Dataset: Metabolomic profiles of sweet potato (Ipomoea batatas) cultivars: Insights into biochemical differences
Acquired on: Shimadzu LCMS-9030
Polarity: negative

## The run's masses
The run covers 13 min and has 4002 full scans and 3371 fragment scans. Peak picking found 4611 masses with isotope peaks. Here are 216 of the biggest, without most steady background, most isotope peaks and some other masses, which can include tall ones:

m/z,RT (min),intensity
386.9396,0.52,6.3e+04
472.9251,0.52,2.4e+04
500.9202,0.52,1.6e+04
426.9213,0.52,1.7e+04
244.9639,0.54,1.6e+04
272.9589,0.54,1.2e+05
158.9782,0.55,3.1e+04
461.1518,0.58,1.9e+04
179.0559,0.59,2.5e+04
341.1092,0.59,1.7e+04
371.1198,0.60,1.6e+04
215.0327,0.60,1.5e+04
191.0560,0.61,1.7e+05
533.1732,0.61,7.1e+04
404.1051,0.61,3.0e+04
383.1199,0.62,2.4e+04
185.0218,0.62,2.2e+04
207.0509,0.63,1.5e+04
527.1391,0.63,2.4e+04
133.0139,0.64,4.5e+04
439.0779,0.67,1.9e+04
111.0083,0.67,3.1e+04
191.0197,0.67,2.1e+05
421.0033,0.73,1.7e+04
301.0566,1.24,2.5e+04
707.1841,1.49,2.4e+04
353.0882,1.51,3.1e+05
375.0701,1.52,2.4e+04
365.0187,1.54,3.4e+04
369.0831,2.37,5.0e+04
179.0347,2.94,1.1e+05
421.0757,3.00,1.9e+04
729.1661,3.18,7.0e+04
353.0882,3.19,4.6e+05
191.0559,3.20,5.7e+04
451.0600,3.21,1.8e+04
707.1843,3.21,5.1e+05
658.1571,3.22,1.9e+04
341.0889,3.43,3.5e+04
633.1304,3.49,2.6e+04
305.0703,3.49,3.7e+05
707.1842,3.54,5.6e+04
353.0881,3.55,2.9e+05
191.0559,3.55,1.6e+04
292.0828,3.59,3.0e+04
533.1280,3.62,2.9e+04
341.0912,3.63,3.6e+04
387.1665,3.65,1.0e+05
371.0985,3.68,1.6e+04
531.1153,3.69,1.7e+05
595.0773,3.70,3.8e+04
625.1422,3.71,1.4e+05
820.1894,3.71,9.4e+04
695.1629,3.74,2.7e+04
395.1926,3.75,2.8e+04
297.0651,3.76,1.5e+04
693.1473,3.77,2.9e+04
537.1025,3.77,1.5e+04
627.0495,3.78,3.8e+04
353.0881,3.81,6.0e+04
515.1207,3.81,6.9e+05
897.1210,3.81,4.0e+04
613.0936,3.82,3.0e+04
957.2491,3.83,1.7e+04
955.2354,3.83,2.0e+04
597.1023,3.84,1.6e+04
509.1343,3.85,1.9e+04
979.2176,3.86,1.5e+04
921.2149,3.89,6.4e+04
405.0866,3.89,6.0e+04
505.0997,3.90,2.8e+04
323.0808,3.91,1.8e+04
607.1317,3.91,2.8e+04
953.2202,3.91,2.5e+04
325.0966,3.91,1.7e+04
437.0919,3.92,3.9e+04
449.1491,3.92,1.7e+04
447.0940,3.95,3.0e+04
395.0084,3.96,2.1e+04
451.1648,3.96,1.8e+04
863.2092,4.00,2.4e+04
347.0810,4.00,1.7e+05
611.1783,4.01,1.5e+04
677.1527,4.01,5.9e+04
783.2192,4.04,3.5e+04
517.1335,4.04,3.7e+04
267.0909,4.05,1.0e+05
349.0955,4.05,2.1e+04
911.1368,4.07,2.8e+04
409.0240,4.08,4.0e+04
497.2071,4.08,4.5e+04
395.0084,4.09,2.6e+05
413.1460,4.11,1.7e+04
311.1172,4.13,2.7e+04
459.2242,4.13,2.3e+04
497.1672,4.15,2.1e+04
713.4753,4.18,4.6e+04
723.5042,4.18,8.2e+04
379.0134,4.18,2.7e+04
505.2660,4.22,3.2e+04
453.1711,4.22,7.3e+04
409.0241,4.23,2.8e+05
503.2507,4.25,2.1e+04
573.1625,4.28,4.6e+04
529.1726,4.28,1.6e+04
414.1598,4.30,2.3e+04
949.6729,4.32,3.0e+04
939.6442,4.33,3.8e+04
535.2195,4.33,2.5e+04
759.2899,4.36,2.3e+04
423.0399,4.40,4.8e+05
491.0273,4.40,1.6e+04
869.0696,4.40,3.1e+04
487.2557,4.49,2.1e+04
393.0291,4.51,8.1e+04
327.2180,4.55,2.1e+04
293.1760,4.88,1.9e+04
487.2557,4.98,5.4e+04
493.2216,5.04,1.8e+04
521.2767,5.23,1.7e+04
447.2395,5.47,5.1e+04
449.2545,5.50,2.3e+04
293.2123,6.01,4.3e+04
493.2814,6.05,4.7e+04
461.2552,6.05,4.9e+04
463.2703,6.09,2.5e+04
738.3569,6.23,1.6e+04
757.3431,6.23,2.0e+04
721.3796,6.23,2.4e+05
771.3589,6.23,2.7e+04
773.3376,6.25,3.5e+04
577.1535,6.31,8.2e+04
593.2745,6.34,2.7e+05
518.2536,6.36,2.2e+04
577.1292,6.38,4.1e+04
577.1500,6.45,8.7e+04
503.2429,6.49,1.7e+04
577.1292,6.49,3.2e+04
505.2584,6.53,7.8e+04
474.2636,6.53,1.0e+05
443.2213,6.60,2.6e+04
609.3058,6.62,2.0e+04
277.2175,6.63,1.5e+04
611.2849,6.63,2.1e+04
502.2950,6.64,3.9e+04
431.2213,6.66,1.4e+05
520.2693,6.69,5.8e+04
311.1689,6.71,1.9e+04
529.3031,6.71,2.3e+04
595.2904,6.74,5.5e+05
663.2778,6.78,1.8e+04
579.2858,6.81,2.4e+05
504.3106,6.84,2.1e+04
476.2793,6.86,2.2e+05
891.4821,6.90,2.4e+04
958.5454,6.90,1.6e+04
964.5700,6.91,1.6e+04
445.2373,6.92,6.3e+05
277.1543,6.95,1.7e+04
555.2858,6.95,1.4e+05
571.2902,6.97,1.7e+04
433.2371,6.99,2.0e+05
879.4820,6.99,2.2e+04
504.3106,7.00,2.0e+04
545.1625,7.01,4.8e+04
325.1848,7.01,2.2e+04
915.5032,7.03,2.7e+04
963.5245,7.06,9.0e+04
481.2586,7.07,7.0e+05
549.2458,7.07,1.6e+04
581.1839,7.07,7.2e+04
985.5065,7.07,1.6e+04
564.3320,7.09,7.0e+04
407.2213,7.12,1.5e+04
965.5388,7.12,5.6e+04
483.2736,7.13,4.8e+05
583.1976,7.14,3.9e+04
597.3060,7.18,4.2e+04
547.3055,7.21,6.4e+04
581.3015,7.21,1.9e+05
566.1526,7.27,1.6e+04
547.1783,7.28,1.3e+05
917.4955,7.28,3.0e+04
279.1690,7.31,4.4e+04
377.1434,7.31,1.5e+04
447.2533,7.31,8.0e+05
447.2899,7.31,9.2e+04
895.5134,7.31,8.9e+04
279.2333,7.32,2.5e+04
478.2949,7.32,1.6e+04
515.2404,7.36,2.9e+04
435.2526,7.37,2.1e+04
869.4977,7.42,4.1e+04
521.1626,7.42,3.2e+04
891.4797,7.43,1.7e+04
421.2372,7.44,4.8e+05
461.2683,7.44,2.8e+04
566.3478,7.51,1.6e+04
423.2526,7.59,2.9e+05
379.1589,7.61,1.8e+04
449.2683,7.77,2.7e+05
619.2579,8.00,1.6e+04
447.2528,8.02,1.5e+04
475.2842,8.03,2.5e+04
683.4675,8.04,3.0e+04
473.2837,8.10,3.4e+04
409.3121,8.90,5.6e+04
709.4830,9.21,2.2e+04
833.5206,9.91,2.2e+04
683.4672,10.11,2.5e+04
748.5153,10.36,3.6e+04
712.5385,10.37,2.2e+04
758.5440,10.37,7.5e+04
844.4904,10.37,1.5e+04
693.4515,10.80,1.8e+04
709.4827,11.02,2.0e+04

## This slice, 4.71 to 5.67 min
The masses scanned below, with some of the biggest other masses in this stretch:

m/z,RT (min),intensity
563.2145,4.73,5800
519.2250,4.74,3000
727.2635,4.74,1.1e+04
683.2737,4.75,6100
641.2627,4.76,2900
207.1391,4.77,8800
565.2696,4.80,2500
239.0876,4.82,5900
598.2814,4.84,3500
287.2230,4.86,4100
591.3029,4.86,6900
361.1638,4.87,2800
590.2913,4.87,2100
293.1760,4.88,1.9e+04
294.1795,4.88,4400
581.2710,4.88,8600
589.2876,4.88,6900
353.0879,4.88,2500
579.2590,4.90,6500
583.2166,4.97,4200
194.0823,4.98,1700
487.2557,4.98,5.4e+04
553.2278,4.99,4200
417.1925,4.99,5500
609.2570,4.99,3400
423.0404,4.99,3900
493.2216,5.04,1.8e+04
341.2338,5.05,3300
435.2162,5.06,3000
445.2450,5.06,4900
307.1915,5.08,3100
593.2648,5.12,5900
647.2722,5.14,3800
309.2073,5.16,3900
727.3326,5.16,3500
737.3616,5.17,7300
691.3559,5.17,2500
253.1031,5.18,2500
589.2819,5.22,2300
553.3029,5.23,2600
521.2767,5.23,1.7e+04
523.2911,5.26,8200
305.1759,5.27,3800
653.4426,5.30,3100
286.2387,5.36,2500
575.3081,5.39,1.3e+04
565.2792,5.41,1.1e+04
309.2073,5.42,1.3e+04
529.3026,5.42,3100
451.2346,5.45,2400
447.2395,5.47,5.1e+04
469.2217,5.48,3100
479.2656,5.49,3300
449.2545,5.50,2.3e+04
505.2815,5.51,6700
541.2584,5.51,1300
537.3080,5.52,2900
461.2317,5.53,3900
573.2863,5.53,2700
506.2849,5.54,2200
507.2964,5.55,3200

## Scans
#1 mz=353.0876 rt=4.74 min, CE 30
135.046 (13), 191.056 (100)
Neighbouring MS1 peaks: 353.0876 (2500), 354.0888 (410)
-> Likely Chlorogenic Acid, O=C(C=Cc1ccc(O)c(O)c1)OC1CC(O)(C(=O)O)CC(O)C1O (C16H18O9, [M-H]-). Confidence 0.78.
Peak formulas, by exact mass: 191.056 C7H11O6- quinate
Possible structures for C16H18O9 [M-H]- (probability): Chlorogenic Acid, O=C(C=Cc1ccc(O)c(O)c1)OC1CC(O)(C(=O)O)CC(O)C1O, p=78% | Cryptochlorogenic acid, O=C(C=Cc1ccc(O)c(O)c1)OC1C(O)CC(O)(C(=O)O)CC1O, p=7% | 1-Caffeoylquinic acid, O=C(C=Cc1ccc(O)c(O)c1)OC1(C(=O)O)CC(O)C(O)C(O)C1, p=4% | something else, p=11%

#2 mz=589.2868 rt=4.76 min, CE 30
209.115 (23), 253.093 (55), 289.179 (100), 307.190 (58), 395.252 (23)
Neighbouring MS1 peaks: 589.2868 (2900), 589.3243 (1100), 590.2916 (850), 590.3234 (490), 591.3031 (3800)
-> Ion formula probably C28H45O13-. A better scan would help confirm this.

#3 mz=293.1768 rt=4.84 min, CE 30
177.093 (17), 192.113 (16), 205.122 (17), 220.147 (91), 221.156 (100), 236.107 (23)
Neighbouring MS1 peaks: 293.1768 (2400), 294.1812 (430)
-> Ion formula C17H25O4-; adduct and structure open. A better scan would help confirm this.

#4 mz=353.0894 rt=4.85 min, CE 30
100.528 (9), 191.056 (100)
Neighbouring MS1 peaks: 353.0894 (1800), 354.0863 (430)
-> Likely Chlorogenic Acid, O=C(C=Cc1ccc(O)c(O)c1)OC1CC(O)(C(=O)O)CC(O)C1O (C16H18O9, [M-H]-). A better scan would help confirm this. Confidence 0.73.
Peak formulas, by exact mass: 191.056 C7H11O6- quinate
Possible structures for C16H18O9 [M-H]- (probability): Chlorogenic Acid, O=C(C=Cc1ccc(O)c(O)c1)OC1CC(O)(C(=O)O)CC(O)C1O, p=73% | Cryptochlorogenic acid, O=C(C=Cc1ccc(O)c(O)c1)OC1C(O)CC(O)(C(=O)O)CC1O, p=6% | 1-Caffeoylquinic acid, O=C(C=Cc1ccc(O)c(O)c1)OC1(C(=O)O)CC(O)C(O)C(O)C1, p=3% | something else, p=18%

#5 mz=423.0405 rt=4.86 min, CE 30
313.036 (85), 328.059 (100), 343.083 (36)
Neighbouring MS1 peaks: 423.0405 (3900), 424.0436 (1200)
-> C18H15O10S-; most likely C18H16O10S as [M-H]-. No structure assigned. Confidence 0.98.
Peak formulas, by exact mass: 313.036 C16H9O7- | 328.059 C17H12O7-• | 343.083 C18H15O7- loss of SO3
Possible structures for C18H16O10S [M-H]- (probability): Mikanin 3-O-sulfate, COc1ccc(-c2oc3cc(OC)c(OC)c(O)c3c(=O)c2OS(=O)(=O)O)cc1, p=6% | Quercetin 7,3',4'-trimethyl ether 3-sulfate, COc1cc(O)c2c(=O)c(OS(=O)(=O)O)c(-c3ccc(OC)c(OC)c3)oc2c1, p=4% | COc1ccc(-c2oc3cc(OS(=O)(=O)O)c(OC)c(O)c3c(=O)c2OC)cc1 (in silico), p=4% | something else, p=86%

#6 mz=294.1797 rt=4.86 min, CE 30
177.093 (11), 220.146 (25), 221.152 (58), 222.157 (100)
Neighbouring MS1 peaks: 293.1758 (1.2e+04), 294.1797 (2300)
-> Ion formula C17H25O4-; adduct and structure open. The selected precursor is its M+1 isotope peak.

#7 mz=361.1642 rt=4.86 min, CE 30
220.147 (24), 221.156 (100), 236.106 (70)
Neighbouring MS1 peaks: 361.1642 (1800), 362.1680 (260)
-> Ion formula C18H26NaO6-; adduct and structure open. Another ion of the same compound would help confirm this.

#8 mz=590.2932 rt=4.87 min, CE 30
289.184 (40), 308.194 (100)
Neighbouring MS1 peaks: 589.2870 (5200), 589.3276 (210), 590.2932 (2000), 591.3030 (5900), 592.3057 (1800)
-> Ion formula probably C28H45O13-. The selected precursor is its M+1 isotope peak.

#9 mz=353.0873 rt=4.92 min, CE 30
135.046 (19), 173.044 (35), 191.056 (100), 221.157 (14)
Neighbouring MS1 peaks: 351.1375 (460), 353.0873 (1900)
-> Likely Chlorogenic Acid, O=C(C=Cc1ccc(O)c(O)c1)OC1CC(O)(C(=O)O)CC(O)C1O (C16H18O9, [M-H]-). Confidence 0.86.
Peak formulas, by exact mass: 173.044 C7H9O5- (piece *C1CC(O)(C(=O)O)CC(O)C1O) | 191.056 C7H11O6- quinate
Possible structures for C16H18O9 [M-H]- (probability): Chlorogenic Acid, O=C(C=Cc1ccc(O)c(O)c1)OC1CC(O)(C(=O)O)CC(O)C1O, p=86% | something else, p=14%

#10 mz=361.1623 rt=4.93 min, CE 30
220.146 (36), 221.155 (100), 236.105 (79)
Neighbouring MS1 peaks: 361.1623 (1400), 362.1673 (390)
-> Ion formula probably C18H26NaO6-. Another ion of the same compound would help confirm this. Confidence 0.51.
Peak formulas, by exact mass: 220.146 C14H20O2-• | 221.155 C14H21O2- | 236.105 C13H16O4-•

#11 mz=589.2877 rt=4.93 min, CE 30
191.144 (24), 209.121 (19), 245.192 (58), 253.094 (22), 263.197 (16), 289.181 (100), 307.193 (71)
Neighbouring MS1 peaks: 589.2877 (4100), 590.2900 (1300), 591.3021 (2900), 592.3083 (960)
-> Ion formula probably C28H45O13-. Confidence 0.80.
Peak formulas, by exact mass: 191.144 C13H19O- | 245.192 C17H25O- | 253.094 C9H17O8- | 289.181 C18H25O3-

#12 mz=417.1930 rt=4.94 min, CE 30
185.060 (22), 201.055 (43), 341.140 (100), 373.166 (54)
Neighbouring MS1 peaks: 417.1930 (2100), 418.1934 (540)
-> Ion formula C23H29O7-; adduct and structure open. Confidence 0.94.
Peak formulas, by exact mass: 185.060 C12H9O2- | 201.055 C12H9O3- | 341.140 C20H21O5- loss of C3H8O2 | 373.166 C21H25O6- loss of C2H4O

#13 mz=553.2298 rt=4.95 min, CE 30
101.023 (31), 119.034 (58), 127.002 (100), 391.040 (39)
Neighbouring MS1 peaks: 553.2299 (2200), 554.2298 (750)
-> Ion formula probably C27H37O12-. Some main peaks are unassigned, so the spectrum may be mixed.

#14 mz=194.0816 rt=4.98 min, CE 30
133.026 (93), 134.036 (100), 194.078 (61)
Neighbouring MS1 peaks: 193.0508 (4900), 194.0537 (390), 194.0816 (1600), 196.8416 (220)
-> C10H12NO3-; most likely C10H13NO3 as [M-H]-. No structure assigned. Some main peaks are unassigned, so the spectrum may be mixed.

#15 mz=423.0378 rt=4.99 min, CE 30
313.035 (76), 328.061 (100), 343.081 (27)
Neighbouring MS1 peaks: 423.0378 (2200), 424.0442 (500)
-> C18H15O10S-; most likely C18H16O10S as [M-H]-. No structure assigned. Confidence 0.98.
Peak formulas, by exact mass: 313.035 C16H9O7- | 343.081 C18H15O7- loss of SO3
Possible structures for C18H16O10S [M-H]- (probability): Mikanin 3-O-sulfate, COc1ccc(-c2oc3cc(OC)c(OC)c(O)c3c(=O)c2OS(=O)(=O)O)cc1, p=6% | Quercetin 7,3',4'-trimethyl ether 3-sulfate, COc1cc(O)c2c(=O)c(OS(=O)(=O)O)c(-c3ccc(OC)c(OC)c3)oc2c1, p=4% | COc1ccc(-c2oc3cc(OS(=O)(=O)O)c(OC)c(O)c3c(=O)c2OC)cc1 (in silico), p=4% | something else, p=86%

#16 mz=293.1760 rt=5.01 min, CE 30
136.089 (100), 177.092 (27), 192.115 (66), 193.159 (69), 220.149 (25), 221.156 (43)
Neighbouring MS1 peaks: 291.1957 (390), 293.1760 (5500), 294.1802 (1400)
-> [M-H]- of C17H26O4; best candidate, uncertain: CC(C)(C)C1=CC(O)(CCC(=O)O)C=C(C(C)(C)C)C1=O. Confidence 0.62. Likely class: Prenol lipids.
Peak formulas, by exact mass: 136.089 C9H12O-• | 177.092 C11H13O2- | 192.115 C12H16O2-• | 193.159 C13H21O-
Possible structures for C17H26O4 [M-H]- (probability): CC(C)(C)C1=CC(O)(CCC(=O)O)C=C(C(C)(C)C)C1=O, p=62% | 2-(3,5-ditert-butyl-4-hydroxyphenoxy)propanoic acid, CC(Oc1cc(C(C)(C)C)c(O)c(C(C)(C)C)c1)C(=O)O, p=7% | something else, p=31%

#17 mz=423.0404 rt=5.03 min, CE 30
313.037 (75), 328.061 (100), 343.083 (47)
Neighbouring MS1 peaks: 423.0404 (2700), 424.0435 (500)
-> C18H15O10S-; most likely C18H16O10S as [M-H]-. No structure assigned.

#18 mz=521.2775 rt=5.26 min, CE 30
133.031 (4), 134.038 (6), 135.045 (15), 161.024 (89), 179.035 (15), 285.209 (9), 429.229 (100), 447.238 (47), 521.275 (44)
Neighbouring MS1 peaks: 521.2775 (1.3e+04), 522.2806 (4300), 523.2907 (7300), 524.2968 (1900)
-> Ion formula C28H41O9-; adduct and structure open. Confidence 0.99.
Peak formulas, by exact mass: 135.045 C8H7O2- | 161.024 C9H5O3- | 179.035 C9H7O4- | 429.229 C25H33O6- loss of C3H8O3 | 447.238 C25H35O7- loss of C3H6O2 | 521.275 precursor

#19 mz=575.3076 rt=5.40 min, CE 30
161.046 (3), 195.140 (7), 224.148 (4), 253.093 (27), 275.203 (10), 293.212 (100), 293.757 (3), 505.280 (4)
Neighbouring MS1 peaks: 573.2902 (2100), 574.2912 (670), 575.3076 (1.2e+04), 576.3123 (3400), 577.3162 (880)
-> Ion formula C28H47O12-; adduct and structure open. Confidence 0.99.
Peak formulas, by exact mass: 253.093 C9H17O8- | 293.212 C18H29O3-

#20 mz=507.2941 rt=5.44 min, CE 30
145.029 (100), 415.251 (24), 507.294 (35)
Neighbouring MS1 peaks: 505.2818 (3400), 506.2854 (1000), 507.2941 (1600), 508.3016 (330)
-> Ion formula C28H43O8-; adduct and structure open. A better scan would help confirm this. Confidence 0.92.
Peak formulas, by exact mass: 145.029 C9H5O2- | 507.294 precursor

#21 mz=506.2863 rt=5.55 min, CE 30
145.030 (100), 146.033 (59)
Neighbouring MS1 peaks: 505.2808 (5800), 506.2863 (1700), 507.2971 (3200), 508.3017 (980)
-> Ion formula probably C28H41O8-. The selected precursor is its M+1 isotope peak. Confidence 0.53.

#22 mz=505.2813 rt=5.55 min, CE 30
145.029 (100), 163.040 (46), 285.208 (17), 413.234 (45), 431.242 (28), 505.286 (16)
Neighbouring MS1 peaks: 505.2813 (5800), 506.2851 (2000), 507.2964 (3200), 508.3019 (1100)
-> Ion formula probably C28H41O8-. A better scan would help confirm this. Confidence 0.90.
Peak formulas, by exact mass: 145.029 C9H5O2- | 163.040 C9H7O3- | 285.208 C16H29O4- | 413.234 C25H33O5- loss of C3H8O3 | 431.242 C25H35O6- loss of C3H6O2

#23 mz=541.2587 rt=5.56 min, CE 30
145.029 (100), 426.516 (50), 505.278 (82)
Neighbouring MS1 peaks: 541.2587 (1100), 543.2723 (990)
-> Ion formula probably C28H42ClO8-. Another ion of the same compound would help confirm this. Confidence 0.75.
Peak formulas, by exact mass: 145.029 C9H5O2- | 505.278 C28H41O8- loss of HCl

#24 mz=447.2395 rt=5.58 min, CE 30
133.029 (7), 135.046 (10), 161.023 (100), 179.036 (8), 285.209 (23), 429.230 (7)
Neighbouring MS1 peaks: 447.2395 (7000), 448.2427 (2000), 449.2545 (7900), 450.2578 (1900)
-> Ion formula C25H35O7-; adduct and structure open. Confidence 1.00.
Peak formulas, by exact mass: 133.029 C8H5O2- | 161.023 C9H5O3- | 429.230 C25H33O6- loss of H2O

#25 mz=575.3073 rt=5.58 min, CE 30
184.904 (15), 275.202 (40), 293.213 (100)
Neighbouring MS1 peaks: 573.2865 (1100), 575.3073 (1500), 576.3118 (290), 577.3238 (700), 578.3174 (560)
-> A weak lead: MGMG 18:3;O, C27H46O10, [M+HCOO]-. A better scan would help confirm this. Confidence 0.67.
Peak formulas, by exact mass: 275.202 C18H27O2- | 293.213 C18H29O3-

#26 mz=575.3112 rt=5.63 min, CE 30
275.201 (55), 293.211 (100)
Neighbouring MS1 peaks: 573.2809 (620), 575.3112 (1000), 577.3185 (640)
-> A weak lead: MGMG 18:3;O, C27H46O10, [M+HCOO]-. Confidence 0.71.
Peak formulas, by exact mass: 275.201 C18H27O2- | 293.211 C18H29O3-

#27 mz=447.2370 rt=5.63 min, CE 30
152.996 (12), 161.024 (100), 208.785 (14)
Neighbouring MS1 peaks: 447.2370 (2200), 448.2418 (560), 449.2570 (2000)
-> C25H35O7-; most likely C25H36O7 as [M-H]-. No structure assigned. A better scan would help confirm this. Confidence 0.89.
Peak formulas, by exact mass: 161.024 C9H5O3-

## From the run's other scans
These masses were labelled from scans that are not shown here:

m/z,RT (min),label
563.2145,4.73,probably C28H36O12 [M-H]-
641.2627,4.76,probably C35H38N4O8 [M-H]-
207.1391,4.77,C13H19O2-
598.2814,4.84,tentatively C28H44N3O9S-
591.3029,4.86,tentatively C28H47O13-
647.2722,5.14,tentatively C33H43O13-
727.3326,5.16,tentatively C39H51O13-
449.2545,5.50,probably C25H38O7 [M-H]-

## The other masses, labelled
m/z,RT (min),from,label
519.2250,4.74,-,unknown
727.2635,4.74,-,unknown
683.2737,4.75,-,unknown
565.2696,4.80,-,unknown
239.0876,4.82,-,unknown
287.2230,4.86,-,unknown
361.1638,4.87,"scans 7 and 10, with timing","probably [M-H+HCOONa]- of the molecule that gives 293.1760 (tentatively CC(C)(C)C1=CC(O)(CCC(=O)O)C=C(C(C)(C)C)C1=O), usually a lab contaminant"
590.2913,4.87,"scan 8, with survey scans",probably an isotope peak of 589.2876
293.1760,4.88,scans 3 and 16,"tentatively CC(C)(C)C1=CC(O)(CCC(=O)O)C=C(C(C)(C)C)C1=O, C17H26O4 [M-H]-, usually a lab contaminant"
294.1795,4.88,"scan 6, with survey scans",probably an isotope peak of 293.1760
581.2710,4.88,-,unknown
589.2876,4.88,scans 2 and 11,tentatively C28H45O13-
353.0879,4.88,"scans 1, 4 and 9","likely Chlorogenic Acid, C16H18O9 [M-H]-"
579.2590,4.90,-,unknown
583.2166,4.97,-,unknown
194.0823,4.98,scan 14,probably C10H13NO3 [M-H]- (the spectrum may be mixed)
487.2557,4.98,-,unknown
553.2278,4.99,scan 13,tentatively C27H37O12- (the spectrum may be mixed)
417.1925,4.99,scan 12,C23H29O7-
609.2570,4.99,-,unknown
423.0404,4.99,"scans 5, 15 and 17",probably C18H16O10S [M-H]-
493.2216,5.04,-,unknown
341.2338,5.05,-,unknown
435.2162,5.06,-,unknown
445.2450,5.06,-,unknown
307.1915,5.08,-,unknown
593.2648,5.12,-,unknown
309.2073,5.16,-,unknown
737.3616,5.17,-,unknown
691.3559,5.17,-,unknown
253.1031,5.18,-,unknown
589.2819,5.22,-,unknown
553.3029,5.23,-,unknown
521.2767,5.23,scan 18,C28H41O9-
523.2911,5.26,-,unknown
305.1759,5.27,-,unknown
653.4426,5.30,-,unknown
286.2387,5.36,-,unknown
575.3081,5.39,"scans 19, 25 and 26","tentatively MGMG 18:3;O, C27H46O10 [M+HCOO]-"
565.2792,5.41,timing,probably [M+Cl]- of the molecule that gives 575.3081 (tentatively MGMG 18:3;O)
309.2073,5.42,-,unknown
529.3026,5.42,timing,probably [M-H]- of the molecule that gives 575.3081 (tentatively MGMG 18:3;O)
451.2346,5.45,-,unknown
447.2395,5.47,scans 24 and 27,probably C25H36O7 [M-H]-
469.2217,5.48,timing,probably [M+Na-2H]- of the molecule that gives 447.2395 (C25H36O7)
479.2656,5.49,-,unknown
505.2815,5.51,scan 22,tentatively C28H41O8-
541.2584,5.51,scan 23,tentatively C28H42ClO8-
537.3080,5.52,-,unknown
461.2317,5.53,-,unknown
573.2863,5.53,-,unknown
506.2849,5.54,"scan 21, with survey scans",probably an isotope peak of 505.2815
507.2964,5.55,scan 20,probably C28H43O8-

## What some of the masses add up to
- At 4.88 min, 2 masses probably come from one molecule, tentatively CC(C)(C)C1=CC(O)(CCC(=O)O)C=C(C(C)(C)C)C1=O (C17H26O4), usually a lab contaminant: 293.1760 [M-H]- and 361.1638 [M-H+HCOONa]-.
- At 5.39 min, 3 masses probably come from one molecule, tentatively MGMG 18:3;O (C27H46O10): 575.3081 [M+HCOO]-, 529.3026 [M-H]- and 565.2792 [M+Cl]-.
- At 5.47 min, 2 masses probably come from one molecule, C25H36O7: 447.2395 [M-H]- and 469.2217 [M+Na-2H]-.